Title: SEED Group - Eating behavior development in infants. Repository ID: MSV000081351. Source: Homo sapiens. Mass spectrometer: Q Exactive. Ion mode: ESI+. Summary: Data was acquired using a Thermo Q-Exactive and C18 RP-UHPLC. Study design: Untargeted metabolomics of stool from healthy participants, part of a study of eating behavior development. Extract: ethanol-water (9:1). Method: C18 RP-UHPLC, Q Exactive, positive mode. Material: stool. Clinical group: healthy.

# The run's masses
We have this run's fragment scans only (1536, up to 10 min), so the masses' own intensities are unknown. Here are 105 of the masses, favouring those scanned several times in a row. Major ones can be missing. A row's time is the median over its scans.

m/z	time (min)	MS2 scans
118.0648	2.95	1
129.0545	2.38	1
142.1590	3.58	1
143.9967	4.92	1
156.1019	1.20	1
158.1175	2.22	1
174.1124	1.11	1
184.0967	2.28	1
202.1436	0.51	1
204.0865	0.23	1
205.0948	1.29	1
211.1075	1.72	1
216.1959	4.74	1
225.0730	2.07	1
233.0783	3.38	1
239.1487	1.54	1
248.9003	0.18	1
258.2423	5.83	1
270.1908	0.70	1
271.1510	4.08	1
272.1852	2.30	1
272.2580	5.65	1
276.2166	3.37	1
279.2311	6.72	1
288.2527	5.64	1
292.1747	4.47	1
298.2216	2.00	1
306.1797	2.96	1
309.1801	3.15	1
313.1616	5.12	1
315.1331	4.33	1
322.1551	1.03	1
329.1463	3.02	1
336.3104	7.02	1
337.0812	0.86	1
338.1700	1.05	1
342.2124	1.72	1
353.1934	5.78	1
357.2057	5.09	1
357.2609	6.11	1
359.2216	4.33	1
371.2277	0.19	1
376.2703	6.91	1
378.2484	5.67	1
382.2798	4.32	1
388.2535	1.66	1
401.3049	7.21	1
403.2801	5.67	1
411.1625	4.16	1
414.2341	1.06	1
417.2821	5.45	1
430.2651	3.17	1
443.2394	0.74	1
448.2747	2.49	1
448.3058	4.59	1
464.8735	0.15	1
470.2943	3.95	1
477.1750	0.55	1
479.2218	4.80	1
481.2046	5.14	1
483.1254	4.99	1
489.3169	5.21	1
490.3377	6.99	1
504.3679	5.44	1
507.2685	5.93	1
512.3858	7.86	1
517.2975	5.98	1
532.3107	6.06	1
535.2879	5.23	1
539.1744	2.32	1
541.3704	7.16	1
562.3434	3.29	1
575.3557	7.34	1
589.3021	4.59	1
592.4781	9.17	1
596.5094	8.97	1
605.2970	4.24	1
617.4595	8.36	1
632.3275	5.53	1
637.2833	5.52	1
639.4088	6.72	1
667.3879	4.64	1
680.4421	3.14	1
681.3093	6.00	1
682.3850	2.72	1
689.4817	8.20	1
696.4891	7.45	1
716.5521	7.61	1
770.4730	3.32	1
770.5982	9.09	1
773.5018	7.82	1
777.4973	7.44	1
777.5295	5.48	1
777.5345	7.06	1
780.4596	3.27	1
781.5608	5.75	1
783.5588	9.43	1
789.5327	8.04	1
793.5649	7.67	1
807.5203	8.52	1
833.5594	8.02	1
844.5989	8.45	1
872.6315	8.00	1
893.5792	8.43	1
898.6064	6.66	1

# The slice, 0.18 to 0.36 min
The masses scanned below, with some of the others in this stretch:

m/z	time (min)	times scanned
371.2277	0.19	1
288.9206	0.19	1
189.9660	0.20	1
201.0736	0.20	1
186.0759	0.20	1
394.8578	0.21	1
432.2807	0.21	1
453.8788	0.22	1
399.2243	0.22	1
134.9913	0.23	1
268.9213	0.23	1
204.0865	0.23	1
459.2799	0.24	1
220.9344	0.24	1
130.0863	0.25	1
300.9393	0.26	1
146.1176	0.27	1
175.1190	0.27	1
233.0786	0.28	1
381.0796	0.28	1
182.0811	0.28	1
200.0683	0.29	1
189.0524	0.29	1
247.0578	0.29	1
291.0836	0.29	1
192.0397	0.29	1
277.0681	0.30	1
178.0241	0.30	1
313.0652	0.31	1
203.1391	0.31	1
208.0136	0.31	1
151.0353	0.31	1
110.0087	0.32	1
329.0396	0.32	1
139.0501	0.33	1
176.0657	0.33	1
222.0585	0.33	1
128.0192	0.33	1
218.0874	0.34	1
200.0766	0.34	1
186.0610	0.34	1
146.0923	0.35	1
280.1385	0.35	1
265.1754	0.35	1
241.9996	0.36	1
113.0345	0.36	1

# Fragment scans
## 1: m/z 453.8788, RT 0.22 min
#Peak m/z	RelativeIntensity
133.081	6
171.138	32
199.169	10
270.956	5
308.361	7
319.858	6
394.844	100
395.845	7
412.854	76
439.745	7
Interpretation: Likely inorganic or metal-containing ion. (p = 0.80)

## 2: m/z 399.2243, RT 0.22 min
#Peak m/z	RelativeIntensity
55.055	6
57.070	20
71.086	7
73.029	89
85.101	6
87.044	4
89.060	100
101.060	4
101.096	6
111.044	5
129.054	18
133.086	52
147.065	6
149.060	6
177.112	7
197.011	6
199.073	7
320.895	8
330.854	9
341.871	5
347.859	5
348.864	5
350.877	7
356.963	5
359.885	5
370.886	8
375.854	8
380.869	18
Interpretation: Ion formula probably C17H35O10+. (p = 0.63).
Fragment ions:
55.055 = C4H7+
57.070 = C4H9+
71.086 = C5H11+
73.029 = C3H5O2+
85.101 = C6H13+
87.044 = C4H7O2+
89.060 = C4H9O2+
101.060 = C5H9O2+
101.096 = C6H13O+
111.044 = C6H7O2+
129.054 = C6H9O3+
147.065 = C6H11O4+
149.060 = C9H9O2+
177.112 = C8H17O4+
Ranked candidates for C17H34O10 [M+H]+:
O=C(O)CCOCCOCCOCCOCCOCCOCCOCCO: 36%
something else: 64%

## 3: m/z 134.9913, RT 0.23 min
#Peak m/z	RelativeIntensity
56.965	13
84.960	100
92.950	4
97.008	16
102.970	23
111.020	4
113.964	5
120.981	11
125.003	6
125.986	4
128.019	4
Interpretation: Likely inorganic or metal-containing ion. A better scan would help confirm this. (p = 0.78)

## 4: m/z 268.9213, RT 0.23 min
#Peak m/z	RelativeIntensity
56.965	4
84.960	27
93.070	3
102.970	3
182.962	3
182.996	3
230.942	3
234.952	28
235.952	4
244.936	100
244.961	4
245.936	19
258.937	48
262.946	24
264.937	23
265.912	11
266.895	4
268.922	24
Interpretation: Likely inorganic or metal-containing ion. (p = 0.80)

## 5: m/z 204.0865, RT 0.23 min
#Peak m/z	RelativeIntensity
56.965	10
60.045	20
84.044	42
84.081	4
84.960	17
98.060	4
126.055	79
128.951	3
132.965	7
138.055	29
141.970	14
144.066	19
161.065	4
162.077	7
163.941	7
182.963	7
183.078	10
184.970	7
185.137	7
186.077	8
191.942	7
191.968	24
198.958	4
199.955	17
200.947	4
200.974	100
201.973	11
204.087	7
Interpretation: C8H14NO5+; most likely C8H13NO5 as [M+H]+. No structure assigned. Some main peaks are unassigned, so the spectrum may be mixed.

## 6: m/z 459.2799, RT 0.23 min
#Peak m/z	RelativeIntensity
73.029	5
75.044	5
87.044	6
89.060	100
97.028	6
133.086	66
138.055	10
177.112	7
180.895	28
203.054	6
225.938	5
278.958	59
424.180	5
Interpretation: Likely decaethylene glycol, OCCOCCOCCOCCOCCOCCOCCOCCOCCOCCO (C20H42O11, [M+H]+). (p = 0.76). Class: Organooxygen compounds.
Fragment ions:
73.029 = C3H5O2+
75.044 = C3H7O2+
87.044 = C4H7O2+
89.060 = C4H9O2+
97.028 = C5H5O2+
177.112 = C8H17O4+
Ranked candidates for C20H42O11 [M+H]+:
decaethylene glycol, OCCOCCOCCOCCOCCOCCOCCOCCOCCOCCO: 76%
something else: 24%

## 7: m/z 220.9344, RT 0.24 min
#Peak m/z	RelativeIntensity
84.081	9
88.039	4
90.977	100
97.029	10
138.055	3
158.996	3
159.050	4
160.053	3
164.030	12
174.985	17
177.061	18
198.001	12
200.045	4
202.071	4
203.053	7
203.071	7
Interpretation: Likely inorganic or metal-containing ion. A better scan would help confirm this. (p = 0.78)

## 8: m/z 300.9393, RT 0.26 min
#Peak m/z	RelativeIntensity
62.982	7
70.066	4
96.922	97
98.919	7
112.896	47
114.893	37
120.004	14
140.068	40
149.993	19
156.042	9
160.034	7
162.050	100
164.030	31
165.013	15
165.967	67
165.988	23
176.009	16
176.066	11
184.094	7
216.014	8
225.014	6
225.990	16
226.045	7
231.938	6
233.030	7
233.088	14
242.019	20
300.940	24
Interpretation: Likely inorganic or metal-containing ion. A better scan would help confirm this. (p = 0.78)

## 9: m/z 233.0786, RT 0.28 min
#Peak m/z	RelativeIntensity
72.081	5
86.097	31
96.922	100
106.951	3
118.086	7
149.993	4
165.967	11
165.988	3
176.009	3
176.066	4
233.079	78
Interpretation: By mass alone: 118.086 C5H12NO2+, 86.097 C5H12N+. Commonly read as 86.097 (leucine or isoleucine immonium), though other structures fit. No formula scored well. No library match.

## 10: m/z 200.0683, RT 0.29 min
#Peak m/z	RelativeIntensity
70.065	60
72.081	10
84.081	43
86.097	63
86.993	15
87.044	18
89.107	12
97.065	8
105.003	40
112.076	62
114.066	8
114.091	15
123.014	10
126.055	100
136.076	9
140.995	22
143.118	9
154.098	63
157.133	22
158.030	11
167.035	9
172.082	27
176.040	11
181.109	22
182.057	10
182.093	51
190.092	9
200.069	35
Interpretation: The ion is C7H15KNO3+. Another ion of the same compound would help confirm this.

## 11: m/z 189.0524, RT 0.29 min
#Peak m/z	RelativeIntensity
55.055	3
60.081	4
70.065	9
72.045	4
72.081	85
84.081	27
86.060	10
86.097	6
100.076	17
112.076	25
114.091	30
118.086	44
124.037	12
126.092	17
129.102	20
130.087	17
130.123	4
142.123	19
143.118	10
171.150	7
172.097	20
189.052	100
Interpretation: By mass alone: 86.060 C4H8NO+, 84.081 C5H10N+, 72.081 C4H10N+, 70.065 C4H8N+. Commonly read as 84.081 (lysine or pipecolate immonium), though other structures fit. No formula scored well. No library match.

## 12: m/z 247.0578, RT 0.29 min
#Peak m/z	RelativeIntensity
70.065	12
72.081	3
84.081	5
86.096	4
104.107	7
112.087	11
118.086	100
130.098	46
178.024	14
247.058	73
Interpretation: By mass alone: 118.086 C5H12NO2+, 70.065 C4H8N+. No formula scored well. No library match.

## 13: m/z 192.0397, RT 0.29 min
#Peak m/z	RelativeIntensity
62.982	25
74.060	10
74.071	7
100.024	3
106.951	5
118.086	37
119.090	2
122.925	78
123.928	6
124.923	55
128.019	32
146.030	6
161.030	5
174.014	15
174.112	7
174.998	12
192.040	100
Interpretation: No formula scored well. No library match.

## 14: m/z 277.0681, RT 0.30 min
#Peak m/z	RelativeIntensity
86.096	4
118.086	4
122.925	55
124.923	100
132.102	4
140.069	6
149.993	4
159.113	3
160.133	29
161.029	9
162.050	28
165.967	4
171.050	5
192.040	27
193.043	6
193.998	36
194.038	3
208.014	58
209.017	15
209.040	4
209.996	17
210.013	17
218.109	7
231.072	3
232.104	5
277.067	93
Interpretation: Ion formula probably C12H14NaO6+. Another ion of the same compound would help confirm this.

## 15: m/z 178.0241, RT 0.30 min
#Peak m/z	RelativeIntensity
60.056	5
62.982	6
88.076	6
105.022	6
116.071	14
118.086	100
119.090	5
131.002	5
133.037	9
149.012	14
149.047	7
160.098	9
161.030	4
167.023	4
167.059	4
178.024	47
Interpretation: No formula scored well. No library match.

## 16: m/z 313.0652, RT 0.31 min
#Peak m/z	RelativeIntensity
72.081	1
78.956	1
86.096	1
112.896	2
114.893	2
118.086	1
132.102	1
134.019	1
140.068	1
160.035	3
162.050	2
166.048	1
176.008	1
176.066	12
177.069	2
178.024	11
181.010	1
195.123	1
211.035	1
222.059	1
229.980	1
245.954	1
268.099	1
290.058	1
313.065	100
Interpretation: By mass alone: 118.086 C5H12NO2+, 86.096 C5H12N+, 72.081 C4H10N+. No formula scored well. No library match.

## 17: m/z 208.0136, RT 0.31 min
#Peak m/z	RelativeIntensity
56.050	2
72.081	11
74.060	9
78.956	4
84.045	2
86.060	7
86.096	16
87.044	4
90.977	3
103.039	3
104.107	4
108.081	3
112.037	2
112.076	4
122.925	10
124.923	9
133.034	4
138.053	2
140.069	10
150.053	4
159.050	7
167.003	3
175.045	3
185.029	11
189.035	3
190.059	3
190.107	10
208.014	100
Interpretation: Likely inorganic or metal-containing ion. A better scan would help confirm this. (p = 0.78)

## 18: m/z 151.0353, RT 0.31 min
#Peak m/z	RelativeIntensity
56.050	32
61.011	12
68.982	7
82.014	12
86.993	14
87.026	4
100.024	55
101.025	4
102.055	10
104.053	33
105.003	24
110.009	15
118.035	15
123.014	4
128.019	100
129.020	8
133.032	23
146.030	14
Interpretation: Probably not a sample metabolite as such: magnesium adduct ion, MgC5H7N2O2+. A better scan would help confirm this. (p = 0.77)

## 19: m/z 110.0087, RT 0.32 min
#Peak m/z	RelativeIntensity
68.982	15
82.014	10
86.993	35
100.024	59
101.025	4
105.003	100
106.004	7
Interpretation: Probably not a sample metabolite as such: magnesium adduct ion, MgC3H4NO2+. (p = 0.96)

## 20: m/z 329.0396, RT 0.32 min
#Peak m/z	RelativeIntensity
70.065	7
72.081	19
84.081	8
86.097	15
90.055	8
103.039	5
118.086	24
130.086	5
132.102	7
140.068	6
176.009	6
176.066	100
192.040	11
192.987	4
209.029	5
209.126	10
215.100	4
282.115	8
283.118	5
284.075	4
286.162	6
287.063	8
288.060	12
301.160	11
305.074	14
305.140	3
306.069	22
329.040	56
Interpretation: By mass alone: 118.086 C5H12NO2+, 90.055 C3H8NO2+, 86.097 C5H12N+, 84.081 C5H10N+, 72.081 C4H10N+, 70.065 C4H8N+. No formula scored well. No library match.

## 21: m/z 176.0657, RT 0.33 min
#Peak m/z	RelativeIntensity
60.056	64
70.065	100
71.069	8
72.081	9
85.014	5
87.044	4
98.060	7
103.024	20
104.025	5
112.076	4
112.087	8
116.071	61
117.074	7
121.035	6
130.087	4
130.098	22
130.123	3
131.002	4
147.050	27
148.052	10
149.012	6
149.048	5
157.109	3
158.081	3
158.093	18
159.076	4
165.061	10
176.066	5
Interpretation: No formula scored well. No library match.

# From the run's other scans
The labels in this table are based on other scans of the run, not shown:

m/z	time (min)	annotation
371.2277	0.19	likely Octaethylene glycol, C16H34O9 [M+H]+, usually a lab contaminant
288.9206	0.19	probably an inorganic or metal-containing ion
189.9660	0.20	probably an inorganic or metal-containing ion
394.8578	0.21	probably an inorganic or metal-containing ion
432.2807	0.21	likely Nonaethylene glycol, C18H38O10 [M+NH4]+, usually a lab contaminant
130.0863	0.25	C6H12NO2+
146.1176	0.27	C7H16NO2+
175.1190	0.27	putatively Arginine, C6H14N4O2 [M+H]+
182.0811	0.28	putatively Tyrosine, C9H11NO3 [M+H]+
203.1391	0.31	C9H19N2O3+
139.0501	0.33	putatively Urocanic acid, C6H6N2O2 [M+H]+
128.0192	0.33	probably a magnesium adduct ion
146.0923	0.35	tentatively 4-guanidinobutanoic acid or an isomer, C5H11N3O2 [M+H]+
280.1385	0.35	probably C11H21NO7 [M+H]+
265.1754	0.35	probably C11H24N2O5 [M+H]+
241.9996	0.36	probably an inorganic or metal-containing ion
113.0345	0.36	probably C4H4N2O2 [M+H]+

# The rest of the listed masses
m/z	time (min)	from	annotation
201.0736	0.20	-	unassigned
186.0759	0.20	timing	probably [M+H-H2O]+ of the molecule that gives 204.0865 (C8H13NO5)
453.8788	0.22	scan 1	probably an inorganic or metal-containing ion
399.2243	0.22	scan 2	tentatively C17H35O10+
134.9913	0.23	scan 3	probably an inorganic or metal-containing ion
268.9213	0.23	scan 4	probably an inorganic or metal-containing ion
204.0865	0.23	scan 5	probably C8H13NO5 [M+H]+ (the spectrum may be mixed)
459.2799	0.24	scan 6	likely decaethylene glycol, C20H42O11 [M+H]+, usually a lab contaminant
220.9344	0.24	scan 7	probably an inorganic or metal-containing ion
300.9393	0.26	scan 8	probably an inorganic or metal-containing ion
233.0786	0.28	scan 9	unassigned
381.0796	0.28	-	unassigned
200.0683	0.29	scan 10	probably C7H15KNO3+
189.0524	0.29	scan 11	unassigned
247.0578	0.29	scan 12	unassigned
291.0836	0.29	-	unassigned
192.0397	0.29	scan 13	unassigned
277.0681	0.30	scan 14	tentatively C12H14NaO6+
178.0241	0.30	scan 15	unassigned
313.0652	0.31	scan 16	unassigned
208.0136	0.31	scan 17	probably an inorganic or metal-containing ion
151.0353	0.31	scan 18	probably a magnesium adduct ion
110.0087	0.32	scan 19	probably a magnesium adduct ion
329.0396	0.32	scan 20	unassigned
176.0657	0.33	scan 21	unassigned
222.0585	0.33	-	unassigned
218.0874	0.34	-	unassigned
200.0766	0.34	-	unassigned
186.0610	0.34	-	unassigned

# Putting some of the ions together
- At 0.23 min, 2 masses probably come from one molecule, C8H13NO5: 204.0865 [M+H]+ and 186.0759 [M+H-H2O]+.